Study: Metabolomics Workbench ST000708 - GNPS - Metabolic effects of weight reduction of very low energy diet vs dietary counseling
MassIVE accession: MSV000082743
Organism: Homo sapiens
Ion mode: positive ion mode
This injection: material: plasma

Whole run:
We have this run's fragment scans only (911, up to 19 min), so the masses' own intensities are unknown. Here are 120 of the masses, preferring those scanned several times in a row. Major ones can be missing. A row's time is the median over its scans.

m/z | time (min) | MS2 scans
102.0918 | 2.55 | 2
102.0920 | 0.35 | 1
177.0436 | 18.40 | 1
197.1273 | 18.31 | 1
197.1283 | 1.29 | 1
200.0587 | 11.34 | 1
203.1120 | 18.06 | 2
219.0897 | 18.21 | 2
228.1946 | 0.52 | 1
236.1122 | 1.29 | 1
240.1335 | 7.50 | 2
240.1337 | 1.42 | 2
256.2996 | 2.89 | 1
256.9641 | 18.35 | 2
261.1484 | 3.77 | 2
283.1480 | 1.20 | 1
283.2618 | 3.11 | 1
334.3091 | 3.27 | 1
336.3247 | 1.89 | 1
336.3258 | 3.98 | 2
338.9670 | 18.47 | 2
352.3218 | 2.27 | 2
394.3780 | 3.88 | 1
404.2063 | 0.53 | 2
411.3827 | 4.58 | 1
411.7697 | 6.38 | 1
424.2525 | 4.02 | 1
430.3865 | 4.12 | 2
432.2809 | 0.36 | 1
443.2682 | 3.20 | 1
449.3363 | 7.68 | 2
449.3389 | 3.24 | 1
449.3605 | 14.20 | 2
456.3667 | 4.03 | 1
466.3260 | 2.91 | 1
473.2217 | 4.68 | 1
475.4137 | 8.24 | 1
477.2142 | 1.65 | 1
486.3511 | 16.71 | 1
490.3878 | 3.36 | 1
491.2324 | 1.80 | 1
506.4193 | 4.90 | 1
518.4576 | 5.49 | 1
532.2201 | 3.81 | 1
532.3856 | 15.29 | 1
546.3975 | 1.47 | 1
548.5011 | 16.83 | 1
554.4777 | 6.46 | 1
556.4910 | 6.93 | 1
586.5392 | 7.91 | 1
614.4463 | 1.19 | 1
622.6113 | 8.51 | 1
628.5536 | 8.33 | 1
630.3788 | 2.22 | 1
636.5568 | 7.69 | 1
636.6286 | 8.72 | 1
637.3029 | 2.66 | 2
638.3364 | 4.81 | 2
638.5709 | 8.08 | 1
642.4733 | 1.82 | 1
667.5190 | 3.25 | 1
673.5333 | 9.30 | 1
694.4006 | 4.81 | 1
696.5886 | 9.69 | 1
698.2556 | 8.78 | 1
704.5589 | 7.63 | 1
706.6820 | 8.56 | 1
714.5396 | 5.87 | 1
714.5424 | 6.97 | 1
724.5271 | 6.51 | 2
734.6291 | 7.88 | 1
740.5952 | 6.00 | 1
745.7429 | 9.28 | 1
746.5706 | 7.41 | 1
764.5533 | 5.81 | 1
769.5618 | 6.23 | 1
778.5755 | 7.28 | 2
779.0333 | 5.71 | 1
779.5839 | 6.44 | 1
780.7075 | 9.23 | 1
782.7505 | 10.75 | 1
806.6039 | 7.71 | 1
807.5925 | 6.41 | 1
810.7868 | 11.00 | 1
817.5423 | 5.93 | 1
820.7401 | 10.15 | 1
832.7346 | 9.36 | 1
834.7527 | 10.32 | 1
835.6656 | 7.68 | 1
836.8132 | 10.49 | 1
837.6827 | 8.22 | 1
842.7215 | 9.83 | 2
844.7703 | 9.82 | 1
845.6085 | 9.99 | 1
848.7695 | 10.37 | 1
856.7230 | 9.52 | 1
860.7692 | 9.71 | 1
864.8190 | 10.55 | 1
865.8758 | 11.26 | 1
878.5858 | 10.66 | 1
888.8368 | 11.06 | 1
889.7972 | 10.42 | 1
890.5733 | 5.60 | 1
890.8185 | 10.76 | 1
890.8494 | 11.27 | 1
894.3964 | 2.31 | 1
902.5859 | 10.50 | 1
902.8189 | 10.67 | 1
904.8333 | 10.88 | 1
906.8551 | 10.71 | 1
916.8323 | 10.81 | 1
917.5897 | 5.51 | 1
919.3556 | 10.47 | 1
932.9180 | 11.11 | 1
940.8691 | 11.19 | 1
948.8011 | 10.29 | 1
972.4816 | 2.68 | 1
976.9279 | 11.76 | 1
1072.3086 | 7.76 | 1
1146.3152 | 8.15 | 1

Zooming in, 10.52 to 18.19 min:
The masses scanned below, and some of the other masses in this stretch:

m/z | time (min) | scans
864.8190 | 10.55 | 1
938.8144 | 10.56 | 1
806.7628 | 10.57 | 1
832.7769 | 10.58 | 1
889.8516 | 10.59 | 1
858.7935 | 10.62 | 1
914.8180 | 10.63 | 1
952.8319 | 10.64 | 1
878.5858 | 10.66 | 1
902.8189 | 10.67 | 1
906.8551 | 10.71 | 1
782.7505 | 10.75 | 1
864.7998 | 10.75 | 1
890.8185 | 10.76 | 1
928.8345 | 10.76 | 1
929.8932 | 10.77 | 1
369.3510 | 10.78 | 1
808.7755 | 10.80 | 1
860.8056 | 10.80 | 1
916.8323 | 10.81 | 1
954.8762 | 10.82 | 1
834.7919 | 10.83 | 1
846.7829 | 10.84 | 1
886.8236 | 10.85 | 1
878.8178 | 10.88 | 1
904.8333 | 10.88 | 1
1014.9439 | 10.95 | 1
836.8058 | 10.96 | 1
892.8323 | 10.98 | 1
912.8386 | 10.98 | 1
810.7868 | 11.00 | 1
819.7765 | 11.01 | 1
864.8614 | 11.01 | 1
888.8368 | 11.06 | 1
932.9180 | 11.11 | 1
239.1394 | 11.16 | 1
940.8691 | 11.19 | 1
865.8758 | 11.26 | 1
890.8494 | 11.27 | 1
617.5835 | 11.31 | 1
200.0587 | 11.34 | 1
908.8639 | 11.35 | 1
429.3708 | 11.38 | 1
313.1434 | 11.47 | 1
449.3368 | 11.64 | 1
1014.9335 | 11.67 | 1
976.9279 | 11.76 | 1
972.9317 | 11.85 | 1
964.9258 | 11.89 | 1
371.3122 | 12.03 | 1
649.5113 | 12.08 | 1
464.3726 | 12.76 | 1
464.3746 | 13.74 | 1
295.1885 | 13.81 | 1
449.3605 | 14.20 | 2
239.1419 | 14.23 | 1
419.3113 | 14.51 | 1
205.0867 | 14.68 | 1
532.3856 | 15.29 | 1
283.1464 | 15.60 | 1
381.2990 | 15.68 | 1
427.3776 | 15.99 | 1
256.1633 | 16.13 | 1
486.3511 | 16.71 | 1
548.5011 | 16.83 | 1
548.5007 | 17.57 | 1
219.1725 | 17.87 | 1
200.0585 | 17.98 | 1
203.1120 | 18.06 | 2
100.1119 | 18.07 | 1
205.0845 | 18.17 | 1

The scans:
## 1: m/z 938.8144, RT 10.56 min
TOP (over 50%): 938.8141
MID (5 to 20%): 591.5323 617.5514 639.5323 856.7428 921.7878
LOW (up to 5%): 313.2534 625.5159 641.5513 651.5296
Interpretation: Composition C60H108NO6+; not identified further. Estimated probability 0.99.
Peak formulas, by exact mass:
- 313.2534 C22H33O+
- 591.5323 C38H71O4+
- 617.5514 C40H73O4+
- 625.5159 C41H69O4+
- 639.5323 C42H71O4+
- 641.5513 C42H73O4+
- 651.5296 C43H71O4+
- 856.7428 C54H98NO6+ (C6H10 lost)
- 921.7878 C60H105O6+ (NH3 lost)
- 938.8141 C60H108NO6+ precursor

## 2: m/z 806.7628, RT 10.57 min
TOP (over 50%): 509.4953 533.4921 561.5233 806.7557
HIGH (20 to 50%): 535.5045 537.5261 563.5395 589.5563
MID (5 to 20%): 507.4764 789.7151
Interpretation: C51H100NO5+; most likely C51H96O5 as [M+NH4]+. No structure assigned. Estimated probability 0.96.
Peak formulas, by exact mass:
- 507.4764 C33H63O3+
- 533.4921 C35H65O3+
- 535.5045 C35H67O3+
- 537.5261 C35H69O3+
- 561.5233 C37H69O3+
- 563.5395 C37H71O3+
- 589.5563 C39H73O3+
- 806.7557 C51H100NO5+ precursor

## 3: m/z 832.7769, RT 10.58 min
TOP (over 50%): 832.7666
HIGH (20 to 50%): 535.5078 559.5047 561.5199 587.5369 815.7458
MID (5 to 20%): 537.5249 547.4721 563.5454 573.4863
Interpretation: Tentative composition C53H102NO5+.
Peak formulas, by exact mass:
- 535.5078 C35H67O3+
- 537.5249 C35H69O3+
- 547.4721 C35H63O4+
- 559.5047 C37H67O3+
- 561.5199 C37H69O3+
- 587.5369 C39H71O3+
- 815.7458 C53H99O5+ (NH3 lost)
- 832.7666 C53H102NO5+ precursor

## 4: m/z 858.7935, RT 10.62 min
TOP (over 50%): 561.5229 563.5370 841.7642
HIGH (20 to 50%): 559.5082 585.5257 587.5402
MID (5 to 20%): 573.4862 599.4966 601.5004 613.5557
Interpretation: Tentative composition C55H104NO5+.
Peak formulas, by exact mass:
- 559.5082 C37H67O3+
- 561.5229 C37H69O3+
- 563.5370 C37H71O3+
- 573.4862 C37H65O4+
- 585.5257 C39H69O3+
- 587.5402 C39H71O3+
- 613.5557 C41H73O3+
- 841.7642 C55H101O5+ (NH3 lost)

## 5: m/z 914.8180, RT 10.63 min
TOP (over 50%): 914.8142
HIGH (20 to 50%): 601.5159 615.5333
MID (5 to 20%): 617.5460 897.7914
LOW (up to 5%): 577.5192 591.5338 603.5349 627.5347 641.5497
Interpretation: triacylglycerol; TG 55:4; C58H104O6; [M+NH4]+.
Peak formulas, by exact mass:
- 577.5192 C37H69O4+
- 591.5338 C38H71O4+
- 601.5159 C39H69O4+
- 603.5349 C39H71O4+
- 615.5333 C40H71O4+
- 617.5460 C40H73O4+
- 627.5347 C41H71O4+
- 641.5497 C42H73O4+
- 897.7914 C58H105O6+ (NH3 lost)
- 914.8142 C58H108NO6+ precursor

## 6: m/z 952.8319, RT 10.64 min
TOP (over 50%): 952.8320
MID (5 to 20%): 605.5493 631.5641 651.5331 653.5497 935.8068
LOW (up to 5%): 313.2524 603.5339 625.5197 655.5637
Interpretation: Lipid: TG 58:6 (C61H106O6, [M+NH4]+).
Peak formulas, by exact mass:
- 313.2524 C22H33O+
- 603.5339 C39H71O4+
- 605.5493 C39H73O4+
- 625.5197 C41H69O4+
- 631.5641 C41H75O4+
- 651.5331 C43H71O4+
- 653.5497 C43H73O4+
- 655.5637 C43H75O4+
- 935.8068 C61H107O6+ (NH3 lost)
- 952.8320 C61H110NO6+ precursor

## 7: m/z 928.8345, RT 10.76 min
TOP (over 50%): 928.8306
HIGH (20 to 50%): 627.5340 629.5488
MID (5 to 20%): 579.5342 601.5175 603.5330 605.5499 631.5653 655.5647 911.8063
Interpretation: Lipid: TG 56:4 (C59H106O6, [M+NH4]+).
Peak formulas, by exact mass:
- 579.5342 C37H71O4+
- 601.5175 C39H69O4+
- 603.5330 C39H71O4+
- 605.5499 C39H73O4+
- 627.5340 C41H71O4+
- 629.5488 C41H73O4+
- 631.5653 C41H75O4+
- 655.5647 C43H75O4+
- 911.8063 C59H107O6+ (NH3 lost)
- 928.8306 C59H110NO6+ precursor

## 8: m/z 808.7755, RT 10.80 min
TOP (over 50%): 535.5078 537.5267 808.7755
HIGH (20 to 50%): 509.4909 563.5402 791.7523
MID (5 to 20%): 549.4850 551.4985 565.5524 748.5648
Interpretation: C51H102NO5+; most likely C51H98O5 as [M+NH4]+. No structure assigned. This scan alone may not settle the call. Estimated probability 0.81.
Peak formulas, by exact mass:
- 509.4909 C33H65O3+
- 535.5078 C35H67O3+
- 563.5402 C37H71O3+
- 565.5524 C37H73O3+
- 791.7523 C51H99O5+ (NH3 lost)
- 808.7755 C51H102NO5+ precursor

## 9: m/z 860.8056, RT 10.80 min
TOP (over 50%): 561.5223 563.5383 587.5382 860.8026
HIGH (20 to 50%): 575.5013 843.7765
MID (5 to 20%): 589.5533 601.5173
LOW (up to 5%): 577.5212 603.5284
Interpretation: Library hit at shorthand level: TG O-52:3 | C55H102O5 | [M+NH4]+.
Peak formulas, by exact mass:
- 561.5223 C37H69O3+
- 563.5383 C37H71O3+
- 587.5382 C39H71O3+
- 860.8026 C55H106NO5+ precursor

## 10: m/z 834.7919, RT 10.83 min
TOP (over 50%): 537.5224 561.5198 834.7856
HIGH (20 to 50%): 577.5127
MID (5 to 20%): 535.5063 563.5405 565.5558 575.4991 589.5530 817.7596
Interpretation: C53H104NO5+; most likely C53H100O5 as [M+NH4]+. No structure assigned. Estimated probability 0.99. Class: Glycerolipids.
Peak formulas, by exact mass:
- 535.5063 C35H67O3+
- 537.5224 C35H69O3+
- 561.5198 C37H69O3+
- 563.5405 C37H71O3+
- 565.5558 C37H73O3+
- 589.5530 C39H73O3+
- 817.7596 C53H101O5+ (NH3 lost)
- 834.7856 C53H104NO5+ precursor

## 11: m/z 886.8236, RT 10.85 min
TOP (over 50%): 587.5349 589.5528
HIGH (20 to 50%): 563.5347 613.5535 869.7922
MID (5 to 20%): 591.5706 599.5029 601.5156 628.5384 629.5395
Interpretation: Tentative composition C57H108NO5+.
Peak formulas, by exact mass:
- 589.5528 C39H73O3+
- 591.5706 C39H75O3+
- 601.5156 C39H69O4+
- 613.5535 C41H73O3+
- 628.5384 C41H72O4+•
- 629.5395 C40H71NO4+•
- 869.7922 C57H105O5+ (NH3 lost)

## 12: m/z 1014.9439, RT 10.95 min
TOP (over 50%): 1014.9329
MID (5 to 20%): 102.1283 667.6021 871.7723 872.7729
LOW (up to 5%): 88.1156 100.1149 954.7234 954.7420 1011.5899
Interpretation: Tentative composition C65H124NO6+. Estimated probability 0.73.
Peak formulas, by exact mass:
- 871.7723 C56H103O6+ (C9H21N lost)
- 872.7729 C55H102NO6+ (C10H22 lost)
- 1014.9329 C65H124NO6+ precursor

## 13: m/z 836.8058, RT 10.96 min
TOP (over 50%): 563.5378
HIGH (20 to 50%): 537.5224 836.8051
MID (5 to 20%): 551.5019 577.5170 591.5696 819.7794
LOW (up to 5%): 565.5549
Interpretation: Tentative composition C53H106NO5+.
Peak formulas, by exact mass:
- 537.5224 C35H69O3+
- 551.5019 C35H67O4+
- 563.5378 C37H71O3+
- 591.5696 C39H75O3+
- 819.7794 C53H103O5+ (NH3 lost)
- 836.8051 C53H106NO5+ precursor

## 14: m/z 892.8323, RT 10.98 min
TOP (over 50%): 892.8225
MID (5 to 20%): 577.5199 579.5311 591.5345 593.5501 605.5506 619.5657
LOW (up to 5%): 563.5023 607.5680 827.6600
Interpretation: Lipid: TG 53:1 (C56H106O6, [M+NH4]+). Only the total of carbons and double bonds is known.
Peak formulas, by exact mass:
- 563.5023 C36H67O4+
- 577.5199 C37H69O4+
- 579.5311 C37H71O4+
- 591.5345 C38H71O4+
- 593.5501 C38H73O4+
- 605.5506 C39H73O4+
- 607.5680 C39H75O4+
- 619.5657 C40H75O4+
- 892.8225 C56H110NO6+ precursor

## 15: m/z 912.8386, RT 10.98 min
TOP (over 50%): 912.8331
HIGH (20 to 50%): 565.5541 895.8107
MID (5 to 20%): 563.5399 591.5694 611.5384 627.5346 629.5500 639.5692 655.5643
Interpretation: C59H110NO5+; most likely C59H106O5 as [M+NH4]+. No structure assigned. Estimated probability 0.99.
Peak formulas, by exact mass:
- 563.5399 C37H71O3+
- 565.5541 C37H73O3+
- 591.5694 C39H75O3+
- 611.5384 C41H71O3+
- 627.5346 C41H71O4+
- 629.5500 C41H73O4+
- 639.5692 C43H75O3+
- 655.5643 C43H75O4+
- 895.8107 C59H107O5+ (NH3 lost)
- 912.8331 C59H110NO5+ precursor

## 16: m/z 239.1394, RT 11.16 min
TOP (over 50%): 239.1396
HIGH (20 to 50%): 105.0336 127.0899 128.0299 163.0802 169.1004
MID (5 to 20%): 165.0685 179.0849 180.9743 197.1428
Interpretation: Low-mass fragments fit 169.1004 C13H13+.

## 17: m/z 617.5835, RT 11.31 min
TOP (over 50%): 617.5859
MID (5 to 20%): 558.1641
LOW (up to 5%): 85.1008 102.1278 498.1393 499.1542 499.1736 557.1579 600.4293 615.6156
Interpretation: Low-mass fragments fit 102.1278 C6H16N+, 85.1008 C6H13+.

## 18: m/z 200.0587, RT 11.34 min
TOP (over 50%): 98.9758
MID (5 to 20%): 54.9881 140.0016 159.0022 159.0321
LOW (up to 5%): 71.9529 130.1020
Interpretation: Probably not a sample metabolite as such: calcium adduct ion, CaC7H14NO3+. Estimated probability 0.58.

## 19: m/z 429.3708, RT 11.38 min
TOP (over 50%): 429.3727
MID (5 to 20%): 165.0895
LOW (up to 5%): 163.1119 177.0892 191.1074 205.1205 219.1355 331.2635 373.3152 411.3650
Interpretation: Composition C29H49O2+; not identified further. This scan alone may not settle the call.

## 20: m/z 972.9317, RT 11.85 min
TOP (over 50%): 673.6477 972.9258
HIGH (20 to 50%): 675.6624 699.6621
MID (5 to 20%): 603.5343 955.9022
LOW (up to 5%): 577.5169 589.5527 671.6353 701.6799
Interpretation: Tentative composition C63H122NO5+. Another ion of the same compound would help confirm this. Estimated probability 0.67.
Peak formulas, by exact mass:
- 577.5169 C37H69O4+
- 589.5527 C39H73O3+
- 603.5343 C39H71O4+
- 671.6353 C45H83O3+
- 673.6477 C45H85O3+
- 675.6624 C45H87O3+
- 699.6621 C47H87O3+
- 701.6799 C47H89O3+
- 955.9022 C63H119O5+ (NH3 lost)
- 972.9258 C63H122NO5+ precursor

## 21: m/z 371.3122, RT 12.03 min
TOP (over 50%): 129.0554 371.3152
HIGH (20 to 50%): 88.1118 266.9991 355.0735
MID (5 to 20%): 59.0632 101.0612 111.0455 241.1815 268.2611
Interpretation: Low-mass fragments fit 129.0554 C6H9O3+, 88.1118 C5H14N+.

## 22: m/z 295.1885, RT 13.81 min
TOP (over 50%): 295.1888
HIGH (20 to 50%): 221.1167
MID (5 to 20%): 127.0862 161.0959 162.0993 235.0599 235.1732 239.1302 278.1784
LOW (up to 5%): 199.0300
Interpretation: No confident match or formula.

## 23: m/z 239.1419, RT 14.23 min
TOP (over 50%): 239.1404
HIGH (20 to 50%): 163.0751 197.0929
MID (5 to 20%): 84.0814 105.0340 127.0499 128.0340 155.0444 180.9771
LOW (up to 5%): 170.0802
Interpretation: Unassigned.

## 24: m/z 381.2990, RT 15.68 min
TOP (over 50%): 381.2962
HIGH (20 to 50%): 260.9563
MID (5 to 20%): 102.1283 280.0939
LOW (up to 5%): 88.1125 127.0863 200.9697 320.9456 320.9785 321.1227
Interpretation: Low-mass fragments fit 102.1283 C6H16N+, 88.1125 C5H14N+.

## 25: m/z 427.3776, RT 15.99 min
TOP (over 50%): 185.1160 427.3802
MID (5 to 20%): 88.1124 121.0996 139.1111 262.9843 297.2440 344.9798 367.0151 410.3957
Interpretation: C26H51O4+; most likely C26H50O4 as [M+H]+. No structure assigned. Estimated probability 0.95. Class: Fatty Acyls.
Peak formulas, by exact mass:
- 139.1111 C9H15O+
- 185.1160 C10H17O3+
- 427.3802 C26H51O4+ precursor

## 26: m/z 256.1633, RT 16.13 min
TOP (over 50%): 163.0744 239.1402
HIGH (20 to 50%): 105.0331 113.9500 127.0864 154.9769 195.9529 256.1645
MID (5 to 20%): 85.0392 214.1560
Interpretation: Low-mass fragments fit 85.0392 C3H5N2O+.

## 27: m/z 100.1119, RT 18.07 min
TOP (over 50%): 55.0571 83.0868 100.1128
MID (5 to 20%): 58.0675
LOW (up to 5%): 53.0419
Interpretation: Composition C6H14N+; not identified further. This scan alone may not settle the call.

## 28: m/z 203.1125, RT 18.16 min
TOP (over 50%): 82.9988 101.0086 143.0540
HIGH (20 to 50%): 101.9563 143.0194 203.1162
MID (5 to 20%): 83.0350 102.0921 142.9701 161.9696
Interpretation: Not annotated.

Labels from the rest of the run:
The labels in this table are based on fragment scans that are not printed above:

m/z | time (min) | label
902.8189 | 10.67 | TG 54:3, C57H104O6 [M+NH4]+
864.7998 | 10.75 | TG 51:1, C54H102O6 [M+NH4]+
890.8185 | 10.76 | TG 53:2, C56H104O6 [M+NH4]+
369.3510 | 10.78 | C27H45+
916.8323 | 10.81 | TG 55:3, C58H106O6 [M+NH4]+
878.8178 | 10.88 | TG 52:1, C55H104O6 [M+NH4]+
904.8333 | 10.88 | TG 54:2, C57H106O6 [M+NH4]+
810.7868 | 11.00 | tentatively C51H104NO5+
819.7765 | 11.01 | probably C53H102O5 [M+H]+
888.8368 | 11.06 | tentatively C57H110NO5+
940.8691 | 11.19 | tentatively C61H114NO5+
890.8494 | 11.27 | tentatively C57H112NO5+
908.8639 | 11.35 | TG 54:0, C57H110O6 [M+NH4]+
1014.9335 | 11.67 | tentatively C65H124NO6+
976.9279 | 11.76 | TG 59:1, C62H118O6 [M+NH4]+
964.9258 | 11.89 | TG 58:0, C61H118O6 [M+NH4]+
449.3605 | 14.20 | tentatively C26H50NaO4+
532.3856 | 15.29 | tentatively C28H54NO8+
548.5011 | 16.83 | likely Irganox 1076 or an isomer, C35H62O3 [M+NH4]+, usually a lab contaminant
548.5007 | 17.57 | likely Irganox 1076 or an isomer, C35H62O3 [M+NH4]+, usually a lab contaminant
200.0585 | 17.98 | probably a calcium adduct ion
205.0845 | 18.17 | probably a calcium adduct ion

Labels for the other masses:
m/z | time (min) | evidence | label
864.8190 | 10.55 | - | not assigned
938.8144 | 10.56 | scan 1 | C60H108NO6+
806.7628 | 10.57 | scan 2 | probably C51H96O5 [M+NH4]+
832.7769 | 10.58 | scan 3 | tentatively C53H102NO5+
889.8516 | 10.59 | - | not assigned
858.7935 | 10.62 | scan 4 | tentatively C55H104NO5+
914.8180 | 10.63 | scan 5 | TG 55:4, C58H104O6 [M+NH4]+
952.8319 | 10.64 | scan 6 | TG 58:6, C61H106O6 [M+NH4]+
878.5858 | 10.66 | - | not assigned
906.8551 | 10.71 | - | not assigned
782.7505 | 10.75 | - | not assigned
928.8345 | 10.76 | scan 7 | TG 56:4, C59H106O6 [M+NH4]+
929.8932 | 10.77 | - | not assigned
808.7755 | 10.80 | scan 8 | probably C51H98O5 [M+NH4]+
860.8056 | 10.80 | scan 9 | putatively TG O-52:3, C55H102O5 [M+NH4]+
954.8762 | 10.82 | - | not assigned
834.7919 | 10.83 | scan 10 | probably C53H100O5 [M+NH4]+
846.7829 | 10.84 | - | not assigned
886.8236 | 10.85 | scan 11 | tentatively C57H108NO5+
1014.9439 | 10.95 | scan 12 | tentatively C65H124NO6+
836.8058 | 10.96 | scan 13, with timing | probably [M+NH4]+ of the molecule that gives 819.7765 (C53H102O5)
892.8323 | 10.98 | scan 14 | TG 53:1, C56H106O6 [M+NH4]+
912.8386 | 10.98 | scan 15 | probably C59H106O5 [M+NH4]+
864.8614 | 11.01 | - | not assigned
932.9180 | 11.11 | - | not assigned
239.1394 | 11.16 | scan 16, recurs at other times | not assigned (perhaps background, or a peak's tail)
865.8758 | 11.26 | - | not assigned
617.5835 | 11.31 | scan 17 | not assigned
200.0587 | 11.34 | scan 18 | probably a calcium adduct ion
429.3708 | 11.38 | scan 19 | probably C29H49O2+
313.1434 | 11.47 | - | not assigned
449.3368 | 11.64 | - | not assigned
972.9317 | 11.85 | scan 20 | tentatively C63H122NO5+
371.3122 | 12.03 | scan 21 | not assigned
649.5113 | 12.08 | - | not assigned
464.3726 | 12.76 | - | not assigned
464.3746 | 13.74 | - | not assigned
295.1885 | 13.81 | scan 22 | not assigned
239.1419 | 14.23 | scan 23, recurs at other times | not assigned (perhaps background, or a peak's tail)
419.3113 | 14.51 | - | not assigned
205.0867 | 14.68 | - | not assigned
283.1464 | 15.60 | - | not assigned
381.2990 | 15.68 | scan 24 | not assigned
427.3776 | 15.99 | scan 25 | probably C26H50O4 [M+H]+
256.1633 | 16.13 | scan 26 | not assigned
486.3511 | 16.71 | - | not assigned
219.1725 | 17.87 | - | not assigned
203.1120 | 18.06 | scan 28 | not assigned
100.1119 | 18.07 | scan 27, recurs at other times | probably C6H14N+ (perhaps background, or a peak's tail)

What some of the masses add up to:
- At 11.01 min, 2 masses probably come from one molecule, C53H102O5: 819.7765 [M+H]+ and 836.8058 [M+NH4]+.